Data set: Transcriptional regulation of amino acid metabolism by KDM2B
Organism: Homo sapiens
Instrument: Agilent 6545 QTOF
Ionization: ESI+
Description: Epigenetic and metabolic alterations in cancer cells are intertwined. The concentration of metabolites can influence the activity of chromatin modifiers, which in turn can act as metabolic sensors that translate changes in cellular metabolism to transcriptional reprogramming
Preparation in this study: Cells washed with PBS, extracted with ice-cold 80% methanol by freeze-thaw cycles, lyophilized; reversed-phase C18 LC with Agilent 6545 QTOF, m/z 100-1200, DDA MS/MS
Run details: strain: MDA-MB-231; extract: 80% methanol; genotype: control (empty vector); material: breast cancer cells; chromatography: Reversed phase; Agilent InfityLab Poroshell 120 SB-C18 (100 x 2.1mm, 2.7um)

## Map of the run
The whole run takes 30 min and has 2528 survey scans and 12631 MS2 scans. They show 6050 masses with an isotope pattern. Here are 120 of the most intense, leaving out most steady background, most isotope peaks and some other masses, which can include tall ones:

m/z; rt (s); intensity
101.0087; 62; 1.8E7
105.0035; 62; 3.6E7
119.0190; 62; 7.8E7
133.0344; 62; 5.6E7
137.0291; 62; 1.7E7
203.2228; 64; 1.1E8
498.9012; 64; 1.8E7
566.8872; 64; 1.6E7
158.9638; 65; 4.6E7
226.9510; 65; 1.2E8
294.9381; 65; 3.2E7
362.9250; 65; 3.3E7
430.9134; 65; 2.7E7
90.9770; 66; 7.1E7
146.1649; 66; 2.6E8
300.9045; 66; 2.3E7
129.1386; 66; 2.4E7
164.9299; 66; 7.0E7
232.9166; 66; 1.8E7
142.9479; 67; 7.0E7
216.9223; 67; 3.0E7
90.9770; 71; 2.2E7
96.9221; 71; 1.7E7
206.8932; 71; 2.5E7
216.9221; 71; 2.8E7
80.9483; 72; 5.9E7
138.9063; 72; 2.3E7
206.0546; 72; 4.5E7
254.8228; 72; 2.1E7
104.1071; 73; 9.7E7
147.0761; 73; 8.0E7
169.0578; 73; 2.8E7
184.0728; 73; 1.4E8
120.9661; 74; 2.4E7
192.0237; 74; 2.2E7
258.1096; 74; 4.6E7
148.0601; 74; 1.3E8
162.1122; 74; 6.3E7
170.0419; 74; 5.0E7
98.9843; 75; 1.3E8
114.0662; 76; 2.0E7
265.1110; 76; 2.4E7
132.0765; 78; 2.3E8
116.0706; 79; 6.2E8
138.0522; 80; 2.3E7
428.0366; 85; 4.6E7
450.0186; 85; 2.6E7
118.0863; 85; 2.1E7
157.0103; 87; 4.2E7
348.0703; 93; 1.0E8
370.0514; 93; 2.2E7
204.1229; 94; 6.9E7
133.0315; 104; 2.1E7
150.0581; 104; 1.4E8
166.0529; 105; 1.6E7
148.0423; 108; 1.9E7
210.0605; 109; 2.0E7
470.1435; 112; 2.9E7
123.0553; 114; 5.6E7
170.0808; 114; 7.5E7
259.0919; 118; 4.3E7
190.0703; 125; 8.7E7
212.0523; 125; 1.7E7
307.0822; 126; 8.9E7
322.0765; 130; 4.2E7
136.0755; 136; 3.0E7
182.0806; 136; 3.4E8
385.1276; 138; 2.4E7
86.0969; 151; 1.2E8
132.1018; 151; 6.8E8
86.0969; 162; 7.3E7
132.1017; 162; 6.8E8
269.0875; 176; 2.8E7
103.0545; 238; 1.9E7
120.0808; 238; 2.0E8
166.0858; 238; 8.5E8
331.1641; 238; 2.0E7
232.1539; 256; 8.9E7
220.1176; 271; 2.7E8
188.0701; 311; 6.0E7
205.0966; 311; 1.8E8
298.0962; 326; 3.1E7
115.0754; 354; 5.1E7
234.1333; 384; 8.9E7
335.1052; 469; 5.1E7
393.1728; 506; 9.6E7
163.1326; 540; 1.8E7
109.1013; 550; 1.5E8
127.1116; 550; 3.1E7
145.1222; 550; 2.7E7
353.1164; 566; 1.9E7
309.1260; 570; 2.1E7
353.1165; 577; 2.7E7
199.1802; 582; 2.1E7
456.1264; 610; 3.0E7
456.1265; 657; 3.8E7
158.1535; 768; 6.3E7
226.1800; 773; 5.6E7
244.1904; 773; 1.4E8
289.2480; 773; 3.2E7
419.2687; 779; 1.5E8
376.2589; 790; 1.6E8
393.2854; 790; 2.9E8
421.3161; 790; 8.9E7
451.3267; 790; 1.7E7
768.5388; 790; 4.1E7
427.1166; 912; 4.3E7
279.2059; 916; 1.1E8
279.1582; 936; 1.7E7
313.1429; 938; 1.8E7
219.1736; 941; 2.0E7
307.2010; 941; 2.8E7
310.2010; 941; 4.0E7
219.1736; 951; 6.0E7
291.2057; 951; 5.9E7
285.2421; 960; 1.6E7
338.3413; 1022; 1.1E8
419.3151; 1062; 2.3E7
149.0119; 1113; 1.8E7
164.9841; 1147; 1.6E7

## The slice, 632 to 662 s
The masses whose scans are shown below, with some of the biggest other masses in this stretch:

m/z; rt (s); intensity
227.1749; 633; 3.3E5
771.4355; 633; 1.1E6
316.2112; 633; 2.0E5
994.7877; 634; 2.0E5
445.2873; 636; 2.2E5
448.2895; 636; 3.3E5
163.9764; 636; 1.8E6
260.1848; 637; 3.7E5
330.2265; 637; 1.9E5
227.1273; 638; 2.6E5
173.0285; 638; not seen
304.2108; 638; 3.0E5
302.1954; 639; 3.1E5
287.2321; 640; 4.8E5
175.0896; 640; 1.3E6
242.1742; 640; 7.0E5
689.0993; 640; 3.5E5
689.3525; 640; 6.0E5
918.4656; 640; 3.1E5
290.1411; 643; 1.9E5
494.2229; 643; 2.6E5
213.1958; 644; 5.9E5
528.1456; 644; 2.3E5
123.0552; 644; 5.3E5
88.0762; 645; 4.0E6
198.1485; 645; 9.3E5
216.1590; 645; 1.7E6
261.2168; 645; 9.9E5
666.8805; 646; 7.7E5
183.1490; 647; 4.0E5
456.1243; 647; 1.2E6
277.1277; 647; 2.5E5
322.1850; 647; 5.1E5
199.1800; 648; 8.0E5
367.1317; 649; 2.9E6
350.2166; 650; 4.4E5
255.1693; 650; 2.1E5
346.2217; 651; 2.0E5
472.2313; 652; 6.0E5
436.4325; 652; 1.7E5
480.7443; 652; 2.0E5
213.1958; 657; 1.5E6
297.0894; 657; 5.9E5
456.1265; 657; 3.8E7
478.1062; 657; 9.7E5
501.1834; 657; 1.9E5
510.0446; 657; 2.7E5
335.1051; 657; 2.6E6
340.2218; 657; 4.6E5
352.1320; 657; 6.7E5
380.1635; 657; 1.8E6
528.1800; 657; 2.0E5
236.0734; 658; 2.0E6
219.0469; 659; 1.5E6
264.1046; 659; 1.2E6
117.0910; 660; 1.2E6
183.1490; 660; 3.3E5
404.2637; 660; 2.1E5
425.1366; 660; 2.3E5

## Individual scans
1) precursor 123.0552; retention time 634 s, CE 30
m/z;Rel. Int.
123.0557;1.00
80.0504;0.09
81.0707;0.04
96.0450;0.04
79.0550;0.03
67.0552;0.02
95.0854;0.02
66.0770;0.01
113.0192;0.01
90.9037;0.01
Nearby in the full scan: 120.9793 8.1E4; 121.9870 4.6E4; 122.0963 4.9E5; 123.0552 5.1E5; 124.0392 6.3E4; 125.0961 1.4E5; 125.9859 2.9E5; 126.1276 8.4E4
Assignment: Mass differences fit HCN to 96.0450, HNCO to 80.0504. Assigned ions: 96.0450 C5H6NO+, 80.0504 C5H6N+, 67.0552 C5H7+. Likely Nicotinamide, NC(=O)c1cccnc1 (C6H6N2O, [M+H]+).
Candidates for C6H6N2O [M+H]+, with the chance of each:
Nicotinamide, NC(=O)c1cccnc1 88%
Isonicotinamide, NC(=O)c1ccncc1 6%
not listed 6%

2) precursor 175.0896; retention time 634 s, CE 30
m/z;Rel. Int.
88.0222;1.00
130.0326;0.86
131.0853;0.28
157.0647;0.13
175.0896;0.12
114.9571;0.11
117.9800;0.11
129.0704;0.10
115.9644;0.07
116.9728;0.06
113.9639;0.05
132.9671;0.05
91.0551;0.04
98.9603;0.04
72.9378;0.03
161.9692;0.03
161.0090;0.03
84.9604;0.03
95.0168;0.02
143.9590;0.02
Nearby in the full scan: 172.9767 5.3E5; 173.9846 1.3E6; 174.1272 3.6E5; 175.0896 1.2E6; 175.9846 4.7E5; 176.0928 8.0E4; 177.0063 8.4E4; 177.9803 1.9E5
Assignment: Mass differences fit C2H7N to 130.0326. Assigned ions: 130.0326 C5H8NOS+, 91.0551 C7H7+, 88.0222 C3H6NS+. Likely formula C7H14N2OS ([M+H]+, ion C7H15N2OS+).
Candidates for C7H14N2OS [M+H]+, with the chance of each:
N,N-dimethylmorpholine-4-carbothioamide, CN(C)C(=S)N1CCOCC1 36%
not listed 64%

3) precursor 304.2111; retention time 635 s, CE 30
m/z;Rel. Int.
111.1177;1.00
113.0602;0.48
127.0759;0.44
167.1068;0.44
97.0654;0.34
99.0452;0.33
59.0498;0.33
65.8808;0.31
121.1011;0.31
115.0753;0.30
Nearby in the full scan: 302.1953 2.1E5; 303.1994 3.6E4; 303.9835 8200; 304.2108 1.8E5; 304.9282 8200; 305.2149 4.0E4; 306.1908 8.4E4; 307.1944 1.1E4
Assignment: Tentative composition C15H30NO5+.

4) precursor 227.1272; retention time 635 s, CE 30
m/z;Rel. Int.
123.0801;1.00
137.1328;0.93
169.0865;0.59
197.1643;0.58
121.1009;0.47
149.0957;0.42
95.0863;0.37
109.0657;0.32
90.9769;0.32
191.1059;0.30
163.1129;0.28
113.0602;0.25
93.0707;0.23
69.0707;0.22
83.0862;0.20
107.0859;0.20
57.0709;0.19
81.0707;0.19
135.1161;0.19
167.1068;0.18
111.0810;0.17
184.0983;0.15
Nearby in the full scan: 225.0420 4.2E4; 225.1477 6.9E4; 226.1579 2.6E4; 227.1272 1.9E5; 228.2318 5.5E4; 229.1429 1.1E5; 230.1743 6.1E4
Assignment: Mass differences fit C2H4O2 to 167.1068, CH2O2 + H2O to 163.1129, C5H8O4 to 95.0863, C6H10O4 to 81.0707. Likely formula C12H18O4 ([M+H]+, ion C12H19O4+).

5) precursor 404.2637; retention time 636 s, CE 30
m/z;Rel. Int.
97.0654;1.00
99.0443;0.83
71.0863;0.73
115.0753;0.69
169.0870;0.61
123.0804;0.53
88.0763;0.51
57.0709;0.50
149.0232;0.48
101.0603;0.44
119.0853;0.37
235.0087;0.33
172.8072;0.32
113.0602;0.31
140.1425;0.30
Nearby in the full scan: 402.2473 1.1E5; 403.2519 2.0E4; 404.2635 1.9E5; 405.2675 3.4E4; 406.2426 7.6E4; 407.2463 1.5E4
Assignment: Tentative composition C20H38NO7+.

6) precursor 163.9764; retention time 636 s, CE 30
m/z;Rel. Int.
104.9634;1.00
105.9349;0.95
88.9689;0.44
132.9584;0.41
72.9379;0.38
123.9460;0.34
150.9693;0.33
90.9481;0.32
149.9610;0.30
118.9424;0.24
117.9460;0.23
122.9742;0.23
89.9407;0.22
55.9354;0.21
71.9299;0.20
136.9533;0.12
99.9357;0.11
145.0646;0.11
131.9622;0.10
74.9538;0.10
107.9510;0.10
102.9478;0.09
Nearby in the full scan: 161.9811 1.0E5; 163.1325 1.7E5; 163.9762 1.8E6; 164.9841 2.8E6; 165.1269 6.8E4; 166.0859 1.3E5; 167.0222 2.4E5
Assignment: Reads as inorganic or metal-containing ion.

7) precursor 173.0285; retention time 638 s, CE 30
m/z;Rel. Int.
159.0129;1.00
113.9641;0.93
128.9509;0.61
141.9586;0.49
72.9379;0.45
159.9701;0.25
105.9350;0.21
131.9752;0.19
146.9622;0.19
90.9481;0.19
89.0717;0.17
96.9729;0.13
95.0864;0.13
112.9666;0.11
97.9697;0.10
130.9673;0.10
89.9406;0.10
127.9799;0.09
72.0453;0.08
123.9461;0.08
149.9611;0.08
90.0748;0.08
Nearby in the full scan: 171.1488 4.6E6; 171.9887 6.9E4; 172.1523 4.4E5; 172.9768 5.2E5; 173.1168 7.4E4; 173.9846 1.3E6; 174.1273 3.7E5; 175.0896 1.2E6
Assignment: Reads as inorganic or metal-containing ion.

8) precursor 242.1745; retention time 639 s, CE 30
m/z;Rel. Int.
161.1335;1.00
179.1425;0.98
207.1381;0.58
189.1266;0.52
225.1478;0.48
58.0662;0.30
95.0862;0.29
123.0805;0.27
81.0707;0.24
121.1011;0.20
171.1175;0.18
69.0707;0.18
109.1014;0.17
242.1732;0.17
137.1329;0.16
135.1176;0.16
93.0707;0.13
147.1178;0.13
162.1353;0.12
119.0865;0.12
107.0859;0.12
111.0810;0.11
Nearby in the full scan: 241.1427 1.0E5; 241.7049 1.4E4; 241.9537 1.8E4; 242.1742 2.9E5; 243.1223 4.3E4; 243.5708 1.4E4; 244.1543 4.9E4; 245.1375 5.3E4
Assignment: The ion is C13H24NO3+.

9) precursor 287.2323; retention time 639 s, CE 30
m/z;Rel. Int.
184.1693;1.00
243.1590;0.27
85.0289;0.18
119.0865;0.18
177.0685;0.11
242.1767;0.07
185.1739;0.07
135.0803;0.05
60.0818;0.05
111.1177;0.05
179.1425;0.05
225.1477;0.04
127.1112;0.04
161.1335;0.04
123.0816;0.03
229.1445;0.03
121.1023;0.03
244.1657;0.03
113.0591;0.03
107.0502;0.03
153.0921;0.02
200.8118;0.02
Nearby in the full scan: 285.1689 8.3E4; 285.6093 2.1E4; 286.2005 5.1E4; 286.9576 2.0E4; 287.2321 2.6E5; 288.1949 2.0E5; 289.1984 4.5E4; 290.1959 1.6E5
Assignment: Low-mass fragments fit 85.0289 C4H5O2+. Often a marker: 85.0289 (the acylcarnitine marker); isomers are possible. No formula scored well. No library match.

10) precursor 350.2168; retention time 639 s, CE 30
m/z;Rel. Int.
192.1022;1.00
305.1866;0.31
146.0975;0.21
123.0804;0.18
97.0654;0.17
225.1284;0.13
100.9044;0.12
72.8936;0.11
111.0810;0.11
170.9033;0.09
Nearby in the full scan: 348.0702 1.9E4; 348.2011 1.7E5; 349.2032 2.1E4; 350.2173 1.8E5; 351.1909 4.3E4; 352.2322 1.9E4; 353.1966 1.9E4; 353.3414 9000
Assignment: Tentative composition C16H32NO7+. This scan alone may not settle the call.

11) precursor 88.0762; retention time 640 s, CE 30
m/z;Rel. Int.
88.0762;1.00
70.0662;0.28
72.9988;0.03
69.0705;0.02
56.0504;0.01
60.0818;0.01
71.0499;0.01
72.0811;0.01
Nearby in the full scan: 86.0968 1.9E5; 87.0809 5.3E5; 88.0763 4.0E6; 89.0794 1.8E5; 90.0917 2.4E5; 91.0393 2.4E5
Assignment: Mass differences fit H2O to 70.0662. No formula scored well. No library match.

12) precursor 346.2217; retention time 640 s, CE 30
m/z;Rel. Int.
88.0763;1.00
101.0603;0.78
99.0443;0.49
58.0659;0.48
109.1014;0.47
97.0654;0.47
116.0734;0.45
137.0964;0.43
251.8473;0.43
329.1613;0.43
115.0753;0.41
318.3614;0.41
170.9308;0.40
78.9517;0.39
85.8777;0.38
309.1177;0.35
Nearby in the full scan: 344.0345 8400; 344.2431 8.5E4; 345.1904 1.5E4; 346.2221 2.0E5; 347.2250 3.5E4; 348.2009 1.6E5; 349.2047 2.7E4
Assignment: Tentative composition C17H32NO6+. This scan alone may not settle the call.
Candidates for C17H31NO6 [M+H]+, with the chance of each:
Maoxianamide A, CCC(O)C(C)(O)C=CCC(C)=CC(O)C(=O)NCCC(O)CO 21%
not listed 79%

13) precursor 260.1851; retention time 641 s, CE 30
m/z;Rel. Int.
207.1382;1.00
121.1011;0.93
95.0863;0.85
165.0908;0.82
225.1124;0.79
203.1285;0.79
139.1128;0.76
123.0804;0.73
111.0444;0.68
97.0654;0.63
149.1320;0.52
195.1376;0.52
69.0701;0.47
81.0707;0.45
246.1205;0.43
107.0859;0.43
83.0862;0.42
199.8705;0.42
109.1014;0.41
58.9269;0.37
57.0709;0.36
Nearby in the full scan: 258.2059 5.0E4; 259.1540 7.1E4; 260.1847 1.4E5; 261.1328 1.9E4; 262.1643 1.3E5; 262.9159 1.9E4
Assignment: Fragment formulas: 207.1382 C13H19O2+, 121.1011 C9H13+, 95.0863 C7H11+. The ion is C13H26NO4+.

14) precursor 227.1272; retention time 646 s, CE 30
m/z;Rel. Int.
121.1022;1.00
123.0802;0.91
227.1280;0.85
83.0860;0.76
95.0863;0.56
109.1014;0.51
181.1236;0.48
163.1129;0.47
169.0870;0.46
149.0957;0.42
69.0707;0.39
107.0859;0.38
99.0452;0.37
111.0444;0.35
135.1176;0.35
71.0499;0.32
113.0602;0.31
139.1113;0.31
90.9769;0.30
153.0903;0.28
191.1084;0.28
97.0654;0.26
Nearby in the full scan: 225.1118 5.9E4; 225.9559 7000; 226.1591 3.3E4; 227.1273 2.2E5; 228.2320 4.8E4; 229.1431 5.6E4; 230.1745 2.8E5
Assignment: The ion is C12H19O4+. Possibly formed in the source.

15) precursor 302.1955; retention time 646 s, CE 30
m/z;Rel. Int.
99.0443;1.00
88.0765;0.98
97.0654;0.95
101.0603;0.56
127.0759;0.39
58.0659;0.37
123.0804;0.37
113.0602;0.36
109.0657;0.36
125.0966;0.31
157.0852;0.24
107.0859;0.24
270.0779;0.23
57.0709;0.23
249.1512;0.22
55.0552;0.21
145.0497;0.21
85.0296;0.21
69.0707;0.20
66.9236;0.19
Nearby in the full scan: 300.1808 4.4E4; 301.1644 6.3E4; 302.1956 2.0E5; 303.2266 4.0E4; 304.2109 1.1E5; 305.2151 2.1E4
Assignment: Peaks explained: 127.0759 C7H11O2+, 123.0804 C8H11O+, 113.0602 C6H9O2+, 101.0603 C5H9O2+, 99.0443 C5H7O2+, 97.0654 C6H9O+. The ion is C15H28NO5+.

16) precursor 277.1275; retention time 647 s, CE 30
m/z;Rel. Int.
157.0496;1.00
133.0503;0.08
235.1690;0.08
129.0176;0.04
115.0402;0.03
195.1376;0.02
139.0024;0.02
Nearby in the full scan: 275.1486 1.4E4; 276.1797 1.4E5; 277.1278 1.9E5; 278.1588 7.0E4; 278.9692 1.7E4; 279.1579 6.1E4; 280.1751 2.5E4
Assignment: Peaks explained: 157.0496 C7H9O4+, 133.0503 C5H9O4+, 115.0402 C5H7O3+. [M+H]+, C12H20O7, CCOC(=O)CC(O)(CC(=O)OCC)C(=O)OCC, Triethyl citrate [level 2]

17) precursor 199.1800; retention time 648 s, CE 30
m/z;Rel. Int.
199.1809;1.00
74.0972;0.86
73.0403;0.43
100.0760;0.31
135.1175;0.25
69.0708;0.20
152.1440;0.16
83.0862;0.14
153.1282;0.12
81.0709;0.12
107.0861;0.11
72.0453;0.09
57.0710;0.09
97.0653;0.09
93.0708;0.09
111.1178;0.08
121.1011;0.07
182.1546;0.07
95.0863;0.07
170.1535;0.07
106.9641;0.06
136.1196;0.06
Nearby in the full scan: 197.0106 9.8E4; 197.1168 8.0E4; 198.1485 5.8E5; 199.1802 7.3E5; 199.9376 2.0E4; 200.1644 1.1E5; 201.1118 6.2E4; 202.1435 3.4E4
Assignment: Likely formula C11H22N2O ([M+H]+, ion C11H23N2O+).
Candidates for C11H22N2O [M+H]+, with the chance of each:
3-cyclohexyl-1,1-diethylurea, CCN(CC)C(=O)NC1CCCCC1 10%
not listed 90%

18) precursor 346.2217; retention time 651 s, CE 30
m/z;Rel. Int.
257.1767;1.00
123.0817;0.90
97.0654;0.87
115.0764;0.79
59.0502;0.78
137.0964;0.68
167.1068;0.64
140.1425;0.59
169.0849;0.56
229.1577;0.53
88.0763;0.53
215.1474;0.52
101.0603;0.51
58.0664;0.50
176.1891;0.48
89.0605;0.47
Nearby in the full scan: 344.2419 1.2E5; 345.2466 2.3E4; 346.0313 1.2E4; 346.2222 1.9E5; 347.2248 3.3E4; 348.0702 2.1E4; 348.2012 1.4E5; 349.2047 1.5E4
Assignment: Tentative composition C17H32NO6+. This scan alone may not settle the call.

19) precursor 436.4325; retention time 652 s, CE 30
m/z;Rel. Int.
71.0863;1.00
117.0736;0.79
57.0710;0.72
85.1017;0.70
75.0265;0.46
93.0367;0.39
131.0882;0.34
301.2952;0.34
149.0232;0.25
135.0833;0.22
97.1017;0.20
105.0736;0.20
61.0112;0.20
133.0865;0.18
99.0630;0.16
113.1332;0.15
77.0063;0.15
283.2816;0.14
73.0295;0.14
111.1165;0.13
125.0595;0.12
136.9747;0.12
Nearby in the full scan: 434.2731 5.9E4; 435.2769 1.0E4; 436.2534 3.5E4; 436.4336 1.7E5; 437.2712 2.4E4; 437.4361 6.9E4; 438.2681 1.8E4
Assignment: Low-mass fragments fit 133.0865 C6H13O3+, 113.1332 C8H17+, 97.1017 C7H13+, 85.1017 C6H13+, 71.0863 C5H11+. Often a marker: 133.0865 (polyethylene glycol unit); isomers are possible. No formula scored well. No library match.

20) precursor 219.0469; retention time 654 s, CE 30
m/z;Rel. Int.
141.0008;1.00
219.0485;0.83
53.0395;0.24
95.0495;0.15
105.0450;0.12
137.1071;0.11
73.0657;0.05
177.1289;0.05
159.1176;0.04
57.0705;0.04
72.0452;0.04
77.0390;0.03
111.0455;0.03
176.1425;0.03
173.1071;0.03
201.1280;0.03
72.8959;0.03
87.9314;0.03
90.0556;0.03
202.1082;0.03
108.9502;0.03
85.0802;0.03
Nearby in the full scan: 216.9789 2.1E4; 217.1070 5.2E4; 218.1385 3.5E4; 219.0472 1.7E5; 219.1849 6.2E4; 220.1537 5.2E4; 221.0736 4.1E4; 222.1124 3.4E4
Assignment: Best structure, with high confidence: Diphenylsulfone, O=S(=O)(c1ccccc1)c1ccccc1 (C12H10O2S, [M+H]+).
Candidates for C12H10O2S [M+H]+, with the chance of each:
Diphenylsulfone, O=S(=O)(c1ccccc1)c1ccccc1 90%
not listed 10%

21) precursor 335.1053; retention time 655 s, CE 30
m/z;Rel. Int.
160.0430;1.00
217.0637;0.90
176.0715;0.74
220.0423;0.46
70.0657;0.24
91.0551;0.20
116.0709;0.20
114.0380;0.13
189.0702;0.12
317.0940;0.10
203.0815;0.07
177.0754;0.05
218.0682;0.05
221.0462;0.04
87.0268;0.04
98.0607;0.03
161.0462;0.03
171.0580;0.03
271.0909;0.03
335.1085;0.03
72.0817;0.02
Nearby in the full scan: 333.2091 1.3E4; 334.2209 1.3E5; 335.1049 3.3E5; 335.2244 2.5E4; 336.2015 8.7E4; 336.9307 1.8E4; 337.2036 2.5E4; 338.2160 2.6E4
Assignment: Neutral formula C16H18N2O4S ([M+H]+); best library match Penicillin G, SMILES CC1(C)SC2C(NC(=O)Cc3ccccc3)C(=O)N2C1C(=O)O.

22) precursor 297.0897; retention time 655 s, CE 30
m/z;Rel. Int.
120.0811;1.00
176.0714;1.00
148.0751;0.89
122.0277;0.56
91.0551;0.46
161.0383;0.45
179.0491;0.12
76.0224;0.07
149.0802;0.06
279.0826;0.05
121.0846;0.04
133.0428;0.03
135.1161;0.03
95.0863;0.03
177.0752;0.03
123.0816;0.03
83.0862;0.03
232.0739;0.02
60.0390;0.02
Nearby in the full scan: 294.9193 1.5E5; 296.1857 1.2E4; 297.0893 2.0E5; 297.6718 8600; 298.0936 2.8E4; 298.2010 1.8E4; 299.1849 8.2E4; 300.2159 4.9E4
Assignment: Likely formula C13H16N2O4S ([M+H]+, ion C13H17N2O4S+).
Candidates for C13H16N2O4S [M+H]+, with the chance of each:
O=C(Cc1ccccc1)NCC(=O)NC(CS)C(=O)O (in silico) 22%
not listed 78%

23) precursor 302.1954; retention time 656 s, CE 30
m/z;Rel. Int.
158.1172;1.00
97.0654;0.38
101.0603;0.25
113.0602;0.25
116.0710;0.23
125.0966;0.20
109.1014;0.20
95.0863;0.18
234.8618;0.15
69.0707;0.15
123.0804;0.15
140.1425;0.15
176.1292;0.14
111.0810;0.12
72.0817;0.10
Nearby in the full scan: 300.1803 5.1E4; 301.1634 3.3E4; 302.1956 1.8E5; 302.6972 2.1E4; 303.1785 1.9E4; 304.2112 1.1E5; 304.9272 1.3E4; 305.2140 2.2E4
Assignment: The ion is C15H28NO5+.

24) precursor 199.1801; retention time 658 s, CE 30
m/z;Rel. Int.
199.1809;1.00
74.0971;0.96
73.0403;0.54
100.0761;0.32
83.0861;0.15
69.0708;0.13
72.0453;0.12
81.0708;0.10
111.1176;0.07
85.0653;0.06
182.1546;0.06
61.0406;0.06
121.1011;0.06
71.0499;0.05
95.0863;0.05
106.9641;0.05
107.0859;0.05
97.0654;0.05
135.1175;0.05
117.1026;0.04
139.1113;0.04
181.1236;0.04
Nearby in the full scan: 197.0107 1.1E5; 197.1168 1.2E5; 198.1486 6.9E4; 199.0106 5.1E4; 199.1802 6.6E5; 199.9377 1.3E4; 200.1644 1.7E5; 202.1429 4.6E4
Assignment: Fragment formulas: 100.0761 C5H10NO+, 83.0861 C6H11+, 74.0971 C4H12N+, 73.0403 C2H5N2O+, 72.0453 C3H6NO+, 69.0708 C5H9+. Likely formula C11H22N2O ([M+H]+, ion C11H23N2O+).
Candidates for C11H22N2O [M+H]+, with the chance of each:
3-cyclohexyl-1,1-diethylurea, CCN(CC)C(=O)NC1CCCCC1 10%
not listed 90%

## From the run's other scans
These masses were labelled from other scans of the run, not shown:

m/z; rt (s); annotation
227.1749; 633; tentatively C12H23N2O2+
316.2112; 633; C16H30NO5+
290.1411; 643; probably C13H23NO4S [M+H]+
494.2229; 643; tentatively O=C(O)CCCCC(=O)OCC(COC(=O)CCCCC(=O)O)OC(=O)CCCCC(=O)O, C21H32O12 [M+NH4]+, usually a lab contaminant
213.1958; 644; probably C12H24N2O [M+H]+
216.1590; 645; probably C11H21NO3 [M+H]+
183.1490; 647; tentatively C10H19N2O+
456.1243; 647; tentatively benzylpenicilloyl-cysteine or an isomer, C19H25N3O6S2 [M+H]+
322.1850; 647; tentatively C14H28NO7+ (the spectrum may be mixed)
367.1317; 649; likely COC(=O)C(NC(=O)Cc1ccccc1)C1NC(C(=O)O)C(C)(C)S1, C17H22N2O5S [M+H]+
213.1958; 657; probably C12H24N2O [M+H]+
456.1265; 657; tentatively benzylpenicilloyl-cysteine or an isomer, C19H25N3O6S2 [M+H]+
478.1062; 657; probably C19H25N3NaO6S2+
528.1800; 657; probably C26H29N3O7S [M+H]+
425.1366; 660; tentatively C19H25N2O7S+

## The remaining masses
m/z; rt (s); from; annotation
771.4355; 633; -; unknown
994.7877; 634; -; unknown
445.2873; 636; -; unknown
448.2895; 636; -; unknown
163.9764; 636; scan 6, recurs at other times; probably an inorganic or metal-containing ion (perhaps background, or a peak's tail)
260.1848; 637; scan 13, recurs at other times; C13H26NO4+ (perhaps background, or a peak's tail)
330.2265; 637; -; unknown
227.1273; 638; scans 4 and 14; probably C12H18O4 [M+H]+
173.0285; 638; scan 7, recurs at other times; probably an inorganic or metal-containing ion (not in the survey scan, so doubtful) (perhaps background, or a peak's tail)
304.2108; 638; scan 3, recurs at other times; tentatively C15H30NO5+ (perhaps background, or a peak's tail)
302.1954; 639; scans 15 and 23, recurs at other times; C15H28NO5+ (perhaps background, or a peak's tail)
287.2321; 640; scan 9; unknown
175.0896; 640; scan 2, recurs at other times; probably C7H14N2OS [M+H]+ (perhaps background, or a peak's tail)
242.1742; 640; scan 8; C13H24NO3+
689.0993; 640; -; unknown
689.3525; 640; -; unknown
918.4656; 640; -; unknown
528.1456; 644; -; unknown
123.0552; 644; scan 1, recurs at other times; likely Nicotinamide, C6H6N2O [M+H]+ (perhaps background, or a peak's tail)
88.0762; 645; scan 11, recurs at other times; unknown (perhaps background, or a peak's tail)
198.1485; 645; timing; probably [M+H-H2O]+ of the molecule that gives 216.1590 (C11H21NO3)
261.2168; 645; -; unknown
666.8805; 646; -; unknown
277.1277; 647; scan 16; putatively Triethyl citrate, C12H20O7 [M+H]+, usually a lab contaminant
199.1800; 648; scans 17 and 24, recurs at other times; probably C11H22N2O [M+H]+ (perhaps background, or a peak's tail)
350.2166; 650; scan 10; tentatively C16H32NO7+
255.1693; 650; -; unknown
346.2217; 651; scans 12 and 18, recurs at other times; tentatively C17H32NO6+ (perhaps background, or a peak's tail)
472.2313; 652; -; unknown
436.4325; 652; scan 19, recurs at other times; unknown (perhaps background, or a peak's tail)
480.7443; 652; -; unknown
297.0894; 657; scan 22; probably C13H16N2O4S [M+H]+
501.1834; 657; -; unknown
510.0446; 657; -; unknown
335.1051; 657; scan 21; putatively Penicillin G, C16H18N2O4S [M+H]+
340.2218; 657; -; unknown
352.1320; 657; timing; probably [M+NH4]+ of the molecule that gives 335.1051 (putatively Penicillin G)
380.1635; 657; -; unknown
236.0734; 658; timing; probably [M+NH4]+ of the molecule that gives 219.0469 (Diphenylsulfone), usually a lab contaminant
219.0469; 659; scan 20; Diphenylsulfone, C12H10O2S [M+H]+, usually a lab contaminant
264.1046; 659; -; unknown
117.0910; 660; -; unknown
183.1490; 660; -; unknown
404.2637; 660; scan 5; tentatively C20H38NO7+

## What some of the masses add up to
- At 645 s, 2 masses probably come from one molecule, C11H21NO3: 216.1590 [M+H]+ and 198.1485 [M+H-H2O]+.
- At 657 s, 2 masses probably come from one molecule, putatively Penicillin G (C16H18N2O4S): 335.1051 [M+H]+ and 352.1320 [M+NH4]+.
- At 659 s, 2 masses probably come from one molecule, Diphenylsulfone (C12H10O2S), usually a lab contaminant: 219.0469 [M+H]+ and 236.0734 [M+NH4]+.